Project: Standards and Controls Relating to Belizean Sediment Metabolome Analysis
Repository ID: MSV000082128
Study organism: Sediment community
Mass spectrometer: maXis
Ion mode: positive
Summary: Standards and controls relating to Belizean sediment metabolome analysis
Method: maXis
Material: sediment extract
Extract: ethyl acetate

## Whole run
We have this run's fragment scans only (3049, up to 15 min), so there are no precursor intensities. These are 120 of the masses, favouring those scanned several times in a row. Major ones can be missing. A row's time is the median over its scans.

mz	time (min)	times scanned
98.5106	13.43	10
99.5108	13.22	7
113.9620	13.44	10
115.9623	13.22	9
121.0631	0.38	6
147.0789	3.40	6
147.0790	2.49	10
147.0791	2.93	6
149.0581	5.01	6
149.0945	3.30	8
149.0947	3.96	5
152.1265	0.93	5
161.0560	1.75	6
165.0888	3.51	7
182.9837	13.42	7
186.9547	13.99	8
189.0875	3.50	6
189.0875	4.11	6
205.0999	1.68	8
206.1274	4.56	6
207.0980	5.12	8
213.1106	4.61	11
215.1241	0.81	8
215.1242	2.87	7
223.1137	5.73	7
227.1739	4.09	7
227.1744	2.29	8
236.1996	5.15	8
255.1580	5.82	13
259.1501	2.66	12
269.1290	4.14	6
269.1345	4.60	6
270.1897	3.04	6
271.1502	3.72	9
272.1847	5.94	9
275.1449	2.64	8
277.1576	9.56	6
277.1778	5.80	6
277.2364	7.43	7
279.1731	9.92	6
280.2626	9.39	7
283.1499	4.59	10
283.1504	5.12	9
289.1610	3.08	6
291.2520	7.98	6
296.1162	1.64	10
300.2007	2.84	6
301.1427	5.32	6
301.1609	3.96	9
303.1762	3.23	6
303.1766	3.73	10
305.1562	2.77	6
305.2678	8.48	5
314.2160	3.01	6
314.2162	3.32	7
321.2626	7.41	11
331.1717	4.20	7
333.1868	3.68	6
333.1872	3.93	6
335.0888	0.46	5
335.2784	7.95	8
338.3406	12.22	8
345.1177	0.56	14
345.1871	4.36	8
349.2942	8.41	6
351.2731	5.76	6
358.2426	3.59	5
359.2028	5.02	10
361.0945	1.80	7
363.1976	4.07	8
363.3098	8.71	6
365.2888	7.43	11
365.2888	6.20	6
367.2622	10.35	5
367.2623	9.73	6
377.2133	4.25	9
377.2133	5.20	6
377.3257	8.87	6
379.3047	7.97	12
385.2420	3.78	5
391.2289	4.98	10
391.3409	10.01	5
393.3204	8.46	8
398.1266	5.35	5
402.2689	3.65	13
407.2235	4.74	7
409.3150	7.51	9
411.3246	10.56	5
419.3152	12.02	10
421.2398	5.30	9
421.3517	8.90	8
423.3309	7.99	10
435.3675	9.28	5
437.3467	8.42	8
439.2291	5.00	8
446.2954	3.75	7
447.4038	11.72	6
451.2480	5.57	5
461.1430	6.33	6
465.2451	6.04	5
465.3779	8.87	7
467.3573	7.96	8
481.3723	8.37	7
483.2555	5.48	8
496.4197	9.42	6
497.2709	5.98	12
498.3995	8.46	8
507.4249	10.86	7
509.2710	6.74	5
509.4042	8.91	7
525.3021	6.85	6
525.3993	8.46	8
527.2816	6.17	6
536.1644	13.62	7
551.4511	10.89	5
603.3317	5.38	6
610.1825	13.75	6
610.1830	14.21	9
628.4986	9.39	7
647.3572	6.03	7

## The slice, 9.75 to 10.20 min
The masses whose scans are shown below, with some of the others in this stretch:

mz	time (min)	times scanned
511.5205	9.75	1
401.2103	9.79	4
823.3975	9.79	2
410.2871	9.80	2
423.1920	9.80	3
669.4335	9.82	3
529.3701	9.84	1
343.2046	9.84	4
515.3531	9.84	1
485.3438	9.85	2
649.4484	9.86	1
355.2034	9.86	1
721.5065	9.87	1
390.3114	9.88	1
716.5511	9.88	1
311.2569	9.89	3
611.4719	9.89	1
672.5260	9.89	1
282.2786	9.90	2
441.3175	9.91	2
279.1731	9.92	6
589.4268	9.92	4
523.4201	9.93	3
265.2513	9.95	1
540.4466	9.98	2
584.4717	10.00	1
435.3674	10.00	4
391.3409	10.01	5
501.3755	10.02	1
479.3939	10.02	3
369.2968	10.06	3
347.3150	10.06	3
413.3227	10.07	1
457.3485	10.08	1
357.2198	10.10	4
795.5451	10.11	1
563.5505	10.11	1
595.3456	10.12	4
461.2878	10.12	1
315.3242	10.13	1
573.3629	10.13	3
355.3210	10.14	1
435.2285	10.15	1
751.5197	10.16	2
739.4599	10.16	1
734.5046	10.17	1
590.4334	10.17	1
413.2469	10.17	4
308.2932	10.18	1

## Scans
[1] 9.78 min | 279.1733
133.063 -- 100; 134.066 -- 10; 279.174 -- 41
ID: Ion formula probably C20H23O+. Confidence 0.53.
Peak assignments: 133.063 C9H9O+ | 279.174 C20H23O+ (precursor)

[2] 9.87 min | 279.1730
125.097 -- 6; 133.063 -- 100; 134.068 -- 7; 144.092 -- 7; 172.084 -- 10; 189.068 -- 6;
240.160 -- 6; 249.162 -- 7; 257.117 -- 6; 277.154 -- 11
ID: Tentative formulas, best first: C20H23O+ 0.25.

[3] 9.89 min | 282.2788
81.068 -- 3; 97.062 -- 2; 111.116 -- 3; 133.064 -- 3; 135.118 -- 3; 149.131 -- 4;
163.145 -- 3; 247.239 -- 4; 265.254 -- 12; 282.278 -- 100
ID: Ion formula C18H36NO+; adduct and structure open.

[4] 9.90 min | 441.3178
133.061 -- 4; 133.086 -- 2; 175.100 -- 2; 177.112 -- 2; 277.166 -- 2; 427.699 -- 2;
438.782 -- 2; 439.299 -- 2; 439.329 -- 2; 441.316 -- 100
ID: Unknown.

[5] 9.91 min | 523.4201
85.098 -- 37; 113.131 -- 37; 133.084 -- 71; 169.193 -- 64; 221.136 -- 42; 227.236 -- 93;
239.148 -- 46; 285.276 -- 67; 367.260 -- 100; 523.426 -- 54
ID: Fragments with one fitting formula: 169.193 C12H25+, 113.131 C8H17+.

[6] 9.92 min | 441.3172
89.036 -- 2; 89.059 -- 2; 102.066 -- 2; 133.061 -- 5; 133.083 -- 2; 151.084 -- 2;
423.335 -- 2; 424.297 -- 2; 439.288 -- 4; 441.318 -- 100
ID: Fragments with one fitting formula: 89.059 C4H9O2+. Often a marker: 89.059 (polyethylene glycol unit); isomers are possible.

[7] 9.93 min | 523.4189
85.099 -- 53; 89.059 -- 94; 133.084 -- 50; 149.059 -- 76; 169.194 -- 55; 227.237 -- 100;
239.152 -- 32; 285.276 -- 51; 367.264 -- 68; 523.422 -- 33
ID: Ion formula C28H59O8+; adduct and structure open.

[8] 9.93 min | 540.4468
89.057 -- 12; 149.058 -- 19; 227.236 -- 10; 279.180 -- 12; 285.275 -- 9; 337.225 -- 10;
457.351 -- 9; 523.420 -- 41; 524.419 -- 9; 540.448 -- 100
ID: No annotation.

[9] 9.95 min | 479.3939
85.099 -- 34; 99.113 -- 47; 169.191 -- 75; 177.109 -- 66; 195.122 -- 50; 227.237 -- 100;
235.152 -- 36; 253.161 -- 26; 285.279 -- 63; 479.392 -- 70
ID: Ion formula probably C26H55O7+.

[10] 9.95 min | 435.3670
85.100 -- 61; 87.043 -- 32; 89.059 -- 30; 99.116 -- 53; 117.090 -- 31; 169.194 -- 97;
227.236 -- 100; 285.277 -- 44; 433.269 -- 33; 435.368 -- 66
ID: Tentative formulas, best first: C24H51O6+ 0.60. If right, neutral C24H50O6, [M+H]+. Under C24H51O6+: fragment formulas: 285.277 C18H37O2+, 227.236 C15H31O+, 169.194 C12H25+, 117.090 C6H13O2+, 99.116 C7H15+, 87.043 C4H7O2+, 85.100 C6H13+.

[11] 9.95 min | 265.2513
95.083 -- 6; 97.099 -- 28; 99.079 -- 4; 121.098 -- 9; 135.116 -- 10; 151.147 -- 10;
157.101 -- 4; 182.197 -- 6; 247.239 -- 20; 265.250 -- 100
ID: Ion formula C18H33O+; adduct and structure open.

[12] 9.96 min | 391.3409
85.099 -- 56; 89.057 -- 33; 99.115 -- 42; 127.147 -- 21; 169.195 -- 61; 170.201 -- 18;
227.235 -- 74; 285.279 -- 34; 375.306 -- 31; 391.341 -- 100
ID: Likely formula C22H46O5 ([M+H]+, ion C22H47O5+). Confidence 0.89.
Candidates for C22H46O5 [M+H]+, with the chance of each: CCCCCCCCCCCCOCC(C)OCC(C)OCCOCCO (54%) | not listed (46%)
Peak assignments: 99.115 C7H15+ | 127.147 C9H19+ | 169.195 C12H25+ | 227.235 C15H31O+ | 391.341 C22H47O5+ (precursor)

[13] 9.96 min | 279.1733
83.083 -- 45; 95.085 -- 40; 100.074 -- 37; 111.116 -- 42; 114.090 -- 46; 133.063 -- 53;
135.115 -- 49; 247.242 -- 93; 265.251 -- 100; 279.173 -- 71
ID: Fragments with one fitting formula: 111.116 C8H15+, 95.085 C7H11+.

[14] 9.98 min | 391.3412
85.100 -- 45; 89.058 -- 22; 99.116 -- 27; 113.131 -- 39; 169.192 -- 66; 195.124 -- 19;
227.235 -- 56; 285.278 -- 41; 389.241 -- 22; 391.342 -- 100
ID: Fragments with one fitting formula: 113.131 C8H17+, 99.116 C7H15+.

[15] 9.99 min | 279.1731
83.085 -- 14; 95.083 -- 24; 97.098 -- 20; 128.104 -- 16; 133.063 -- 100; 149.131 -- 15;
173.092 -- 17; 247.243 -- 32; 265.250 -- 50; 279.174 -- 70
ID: Fragments with one fitting formula: 83.085 C6H11+.

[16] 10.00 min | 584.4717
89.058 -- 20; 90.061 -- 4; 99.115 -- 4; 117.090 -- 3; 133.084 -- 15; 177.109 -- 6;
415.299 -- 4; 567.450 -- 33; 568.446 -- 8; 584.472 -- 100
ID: Ion formula probably C30H66NO9+. This scan alone may not settle the call.

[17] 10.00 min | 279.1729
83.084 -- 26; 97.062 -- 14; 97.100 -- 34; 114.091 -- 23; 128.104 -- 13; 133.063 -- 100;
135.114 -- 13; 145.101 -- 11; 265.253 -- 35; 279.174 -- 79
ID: Fragments with one fitting formula: 114.091 C6H12NO+, 97.100 C7H13+.

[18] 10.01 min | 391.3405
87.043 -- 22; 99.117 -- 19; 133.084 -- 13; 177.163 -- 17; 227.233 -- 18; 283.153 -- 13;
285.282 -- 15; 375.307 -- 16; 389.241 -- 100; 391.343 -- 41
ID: Ion formula C22H47O5+; adduct and structure open. This scan alone may not settle the call.

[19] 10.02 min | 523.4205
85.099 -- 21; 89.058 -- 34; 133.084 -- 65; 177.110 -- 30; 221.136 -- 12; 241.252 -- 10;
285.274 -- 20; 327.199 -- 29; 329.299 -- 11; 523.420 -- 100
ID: Ion formula C28H59O8+; adduct and structure open. This scan alone may not settle the call.

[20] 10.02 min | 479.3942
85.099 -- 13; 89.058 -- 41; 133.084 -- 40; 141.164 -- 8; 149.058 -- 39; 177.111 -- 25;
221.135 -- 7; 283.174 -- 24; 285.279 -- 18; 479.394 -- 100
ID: No confident match or formula.

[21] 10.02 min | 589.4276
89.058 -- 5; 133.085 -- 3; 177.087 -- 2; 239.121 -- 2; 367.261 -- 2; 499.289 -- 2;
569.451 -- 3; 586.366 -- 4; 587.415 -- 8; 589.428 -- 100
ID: Fragments with one fitting formula: 133.085 C6H13O3+, 89.058 C4H9O2+. Often a marker: 133.085 (polyethylene glycol unit), 89.058 (polyethylene glycol unit); isomers are possible.

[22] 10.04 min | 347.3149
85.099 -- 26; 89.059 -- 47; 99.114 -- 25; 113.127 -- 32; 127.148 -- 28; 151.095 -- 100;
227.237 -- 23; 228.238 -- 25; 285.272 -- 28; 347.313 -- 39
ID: Likely formula C20H42O4 ([M+H]+, ion C20H43O4+).

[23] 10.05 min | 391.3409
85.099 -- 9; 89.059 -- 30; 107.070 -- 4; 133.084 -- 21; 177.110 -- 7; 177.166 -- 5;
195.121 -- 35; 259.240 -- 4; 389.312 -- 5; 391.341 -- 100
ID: Fragments with one fitting formula: 107.070 C4H11O3+, 89.059 C4H9O2+. Often a marker: 89.059 (polyethylene glycol unit); isomers are possible.

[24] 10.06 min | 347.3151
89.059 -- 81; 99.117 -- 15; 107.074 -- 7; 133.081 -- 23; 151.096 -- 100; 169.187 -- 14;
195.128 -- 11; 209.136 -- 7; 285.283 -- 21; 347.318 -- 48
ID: Likely formula C20H42O4 ([M+H]+, ion C20H43O4+). Confidence 0.95. Likely class: Organooxygen compounds.
Candidates for C20H42O4 [M+H]+, with the chance of each: 2-[2-(2-tetradecoxyethoxy)ethoxy]ethanol, CCCCCCCCCCCCCCOCCOCCOCCO (44%) | 2-[2-(2-tetradecan-7-yloxyethoxy)ethoxy]ethanol, CCCCCCCC(CCCCCC)OCCOCCOCCO (3%) | 1-[2-[2-(2-hexoxyethoxy)ethoxy]ethoxy]octane, CCCCCCCCOCCOCCOCCOCCCCCC (3%) | 2-[2-(2-tetradecan-5-yloxyethoxy)ethoxy]ethanol, CCCCCCCCCC(CCCC)OCCOCCOCCO (3%) | not listed (47%)
Peak assignments: 99.117 C7H15+ | 151.096 C6H15O4+

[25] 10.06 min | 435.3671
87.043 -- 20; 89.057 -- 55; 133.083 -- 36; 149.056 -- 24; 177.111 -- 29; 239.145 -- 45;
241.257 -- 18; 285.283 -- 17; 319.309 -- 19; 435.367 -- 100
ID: Likely formula C24H50O6 ([M+H]+, ion C24H51O6+). Much of the strong signal is not assigned to this ion.

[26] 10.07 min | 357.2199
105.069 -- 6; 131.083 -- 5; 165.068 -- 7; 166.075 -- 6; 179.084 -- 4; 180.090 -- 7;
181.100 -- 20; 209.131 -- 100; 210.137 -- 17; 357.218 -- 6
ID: Likely formula C26H28O ([M+H]+, ion C26H29O+). Confidence 0.72.
Peak assignments: 105.069 C8H9+ | 165.068 C13H9+ | 179.084 C14H11+ | 181.100 C14H13+ | 209.131 C16H17+ | 357.218 C26H29O+ (precursor)

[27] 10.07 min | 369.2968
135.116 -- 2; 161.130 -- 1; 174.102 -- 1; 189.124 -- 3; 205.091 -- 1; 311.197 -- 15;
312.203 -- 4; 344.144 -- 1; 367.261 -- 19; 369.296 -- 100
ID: Comes out with scan 22, and the two masses fit one molecule, C20H42O4, as [M+H]+ there and [M+Na]+ here. So this ion is probably C20H42NaO4+.

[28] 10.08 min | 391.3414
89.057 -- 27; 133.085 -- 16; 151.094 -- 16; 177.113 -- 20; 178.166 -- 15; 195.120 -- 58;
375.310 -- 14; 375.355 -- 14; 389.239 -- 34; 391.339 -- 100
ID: Ion formula C22H47O5+; adduct and structure open. This scan alone may not settle the call. Much of the strong signal is not assigned to this ion.

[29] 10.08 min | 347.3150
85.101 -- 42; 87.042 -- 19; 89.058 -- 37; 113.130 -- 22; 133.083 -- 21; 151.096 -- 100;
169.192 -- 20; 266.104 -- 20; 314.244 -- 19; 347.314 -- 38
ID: Likely formula C20H42O4 ([M+H]+, ion C20H43O4+).

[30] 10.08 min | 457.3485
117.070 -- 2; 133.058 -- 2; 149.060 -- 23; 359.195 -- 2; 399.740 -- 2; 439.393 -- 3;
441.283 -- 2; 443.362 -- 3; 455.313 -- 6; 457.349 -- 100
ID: Elutes with scan 25, and the two masses fit one molecule, C24H50O6, as [M+H]+ there and [M+Na]+ here. That would make the ion C24H50NaO6+.

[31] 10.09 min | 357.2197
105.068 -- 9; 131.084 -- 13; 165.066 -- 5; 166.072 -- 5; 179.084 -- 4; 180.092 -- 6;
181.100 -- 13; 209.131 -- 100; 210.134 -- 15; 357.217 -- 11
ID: Likely formula C26H28O ([M+H]+, ion C26H29O+). Confidence 0.71.
Peak assignments: 131.084 C10H11+ | 179.084 C14H11+ | 181.100 C14H13+ | 209.131 C16H17+ | 357.217 C26H29O+ (precursor)

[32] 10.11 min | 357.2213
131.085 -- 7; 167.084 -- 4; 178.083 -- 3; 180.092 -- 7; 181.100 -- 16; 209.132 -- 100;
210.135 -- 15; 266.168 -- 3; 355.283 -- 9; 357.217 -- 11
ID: Ion formula probably C26H29O+. Confidence 0.85.
Peak assignments: 131.085 C10H11+ | 181.100 C14H13+ | 209.132 C16H17+ | 357.217 C26H29O+ (precursor)

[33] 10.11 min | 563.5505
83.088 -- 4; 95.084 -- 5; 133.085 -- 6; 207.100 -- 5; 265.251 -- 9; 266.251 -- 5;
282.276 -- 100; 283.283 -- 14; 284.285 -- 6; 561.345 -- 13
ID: Ion formula probably C36H71N2O2+. Confidence 0.59.
Peak assignments: 95.084 C7H11+ | 265.251 C18H33O+ | 282.276 C18H36NO+

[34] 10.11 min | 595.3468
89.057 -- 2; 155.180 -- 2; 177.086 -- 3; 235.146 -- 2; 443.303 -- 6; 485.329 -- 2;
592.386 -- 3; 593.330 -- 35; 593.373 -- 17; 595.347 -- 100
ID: No annotation.

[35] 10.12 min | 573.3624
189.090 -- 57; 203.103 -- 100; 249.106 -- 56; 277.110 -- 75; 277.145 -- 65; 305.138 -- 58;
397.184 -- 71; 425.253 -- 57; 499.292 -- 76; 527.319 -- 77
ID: Neutral losses: C2H6O to 527.319.

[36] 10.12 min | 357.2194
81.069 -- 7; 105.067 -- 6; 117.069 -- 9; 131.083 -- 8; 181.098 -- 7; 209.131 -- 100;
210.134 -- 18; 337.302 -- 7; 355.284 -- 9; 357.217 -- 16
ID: Ion formula probably C26H29O+. This scan alone may not settle the call. Confidence 0.84.
Peak assignments: 81.069 C6H9+ | 117.069 C9H9+ | 209.131 C16H17+

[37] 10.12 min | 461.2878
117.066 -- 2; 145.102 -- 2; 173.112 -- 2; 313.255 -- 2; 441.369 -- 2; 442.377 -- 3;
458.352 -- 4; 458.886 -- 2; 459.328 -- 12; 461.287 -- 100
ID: Unassigned.

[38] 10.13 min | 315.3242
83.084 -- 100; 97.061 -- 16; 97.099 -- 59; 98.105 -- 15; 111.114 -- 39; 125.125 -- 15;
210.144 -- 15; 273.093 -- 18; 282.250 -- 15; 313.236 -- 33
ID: Fragments with one fitting formula: 83.084 C6H11+.

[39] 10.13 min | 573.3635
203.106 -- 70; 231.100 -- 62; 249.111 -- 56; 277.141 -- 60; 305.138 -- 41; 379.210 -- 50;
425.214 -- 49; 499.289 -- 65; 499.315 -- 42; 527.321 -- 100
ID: Tentative formulas, best first: C31H49N4O6+ 0.11.

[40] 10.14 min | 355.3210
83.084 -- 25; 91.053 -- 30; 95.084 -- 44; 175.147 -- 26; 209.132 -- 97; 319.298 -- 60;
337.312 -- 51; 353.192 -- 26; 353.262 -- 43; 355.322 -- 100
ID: Neutral losses: 2 H2O to 319.298. Fragments with one fitting formula: 91.053 C7H7+, 83.084 C6H11+. Often a marker: 91.053 (benzyl or tropylium); isomers are possible.

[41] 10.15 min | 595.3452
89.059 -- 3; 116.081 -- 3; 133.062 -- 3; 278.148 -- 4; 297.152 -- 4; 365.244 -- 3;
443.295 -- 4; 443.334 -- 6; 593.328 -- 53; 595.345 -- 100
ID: Fragments with one fitting formula: 116.081 C4H10N3O+, 89.059 C4H9O2+.

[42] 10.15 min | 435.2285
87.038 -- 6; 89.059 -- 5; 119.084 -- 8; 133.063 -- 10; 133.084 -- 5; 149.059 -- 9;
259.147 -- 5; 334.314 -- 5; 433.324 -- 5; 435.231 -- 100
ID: Fragments with one fitting formula: 119.084 C9H11+, 89.059 C4H9O2+. Often a marker: 89.059 (polyethylene glycol unit); isomers are possible.

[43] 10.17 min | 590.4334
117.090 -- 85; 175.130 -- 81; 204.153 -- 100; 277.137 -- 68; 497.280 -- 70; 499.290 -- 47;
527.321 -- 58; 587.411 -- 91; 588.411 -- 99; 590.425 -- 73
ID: Fragments with one fitting formula: 117.090 C6H13O2+.

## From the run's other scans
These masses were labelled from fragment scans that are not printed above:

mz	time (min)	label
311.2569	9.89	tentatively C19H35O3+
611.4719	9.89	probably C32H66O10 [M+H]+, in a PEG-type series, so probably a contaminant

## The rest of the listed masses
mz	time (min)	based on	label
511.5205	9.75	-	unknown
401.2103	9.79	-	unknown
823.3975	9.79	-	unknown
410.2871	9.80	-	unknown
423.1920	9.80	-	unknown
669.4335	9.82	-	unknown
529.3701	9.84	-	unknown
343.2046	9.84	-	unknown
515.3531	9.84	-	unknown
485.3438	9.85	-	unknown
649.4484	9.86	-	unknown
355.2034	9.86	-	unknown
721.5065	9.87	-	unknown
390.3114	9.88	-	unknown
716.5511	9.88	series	probably an ethoxylated polymer, in a series with steps of C2H4O
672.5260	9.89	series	probably an ethoxylated polymer, in a series with steps of C2H4O
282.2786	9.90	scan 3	probably C18H36NO+
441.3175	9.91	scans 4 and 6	unknown
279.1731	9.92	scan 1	tentatively C20H23O+
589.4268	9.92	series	probably an ethoxylated polymer, in a series with steps of C2H4O
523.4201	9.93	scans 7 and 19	probably C28H59O8+, in a PEG-type series, so probably a contaminant
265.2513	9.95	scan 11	probably C18H33O+
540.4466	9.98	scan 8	unknown
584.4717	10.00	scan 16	tentatively C30H66NO9+
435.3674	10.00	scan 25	probably C24H50O6 [M+H]+ (the spectrum may be mixed), in a PEG-type series, so probably a contaminant
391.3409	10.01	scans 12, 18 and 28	probably C22H46O5 [M+H]+, in a PEG-type series, so probably a contaminant
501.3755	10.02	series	probably an ethoxylated polymer, in a series with steps of C2H4O
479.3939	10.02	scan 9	tentatively C26H55O7+, in a PEG-type series, so probably a contaminant
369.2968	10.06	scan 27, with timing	probably [M+Na]+ of the molecule that gives 347.3150 (C20H42O4), in a PEG-type series, so probably a contaminant
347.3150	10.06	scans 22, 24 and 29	probably C20H42O4 [M+H]+, in a PEG-type series, so probably a contaminant
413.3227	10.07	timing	probably [M+Na]+ of the molecule that gives 391.3409 (C22H46O5), in a PEG-type series, so probably a contaminant
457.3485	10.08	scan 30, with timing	probably [M+Na]+ of the molecule that gives 435.3674 (C24H50O6), in a PEG-type series, so probably a contaminant
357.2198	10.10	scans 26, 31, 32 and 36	probably C26H28O [M+H]+
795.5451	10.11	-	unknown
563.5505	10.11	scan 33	tentatively C36H71N2O2+
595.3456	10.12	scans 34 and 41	unknown
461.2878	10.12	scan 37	unknown
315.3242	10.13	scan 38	unknown
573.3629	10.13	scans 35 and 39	unknown
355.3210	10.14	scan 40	unknown
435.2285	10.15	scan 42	unknown
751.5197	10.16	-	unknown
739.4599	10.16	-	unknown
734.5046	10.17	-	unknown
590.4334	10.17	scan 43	unknown
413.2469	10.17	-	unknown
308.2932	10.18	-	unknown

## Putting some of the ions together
- At 10.00 min, 2 masses probably come from one molecule, C24H50O6, in a PEG-type series, so probably a contaminant: 435.3674 [M+H]+ and 457.3485 [M+Na]+.
- At 10.01 min, 2 masses probably come from one molecule, C22H46O5, in a PEG-type series, so probably a contaminant: 391.3409 [M+H]+ and 413.3227 [M+Na]+.
- At 10.06 min, 2 masses probably come from one molecule, C20H42O4, in a PEG-type series, so probably a contaminant: 347.3150 [M+H]+ and 369.2968 [M+Na]+.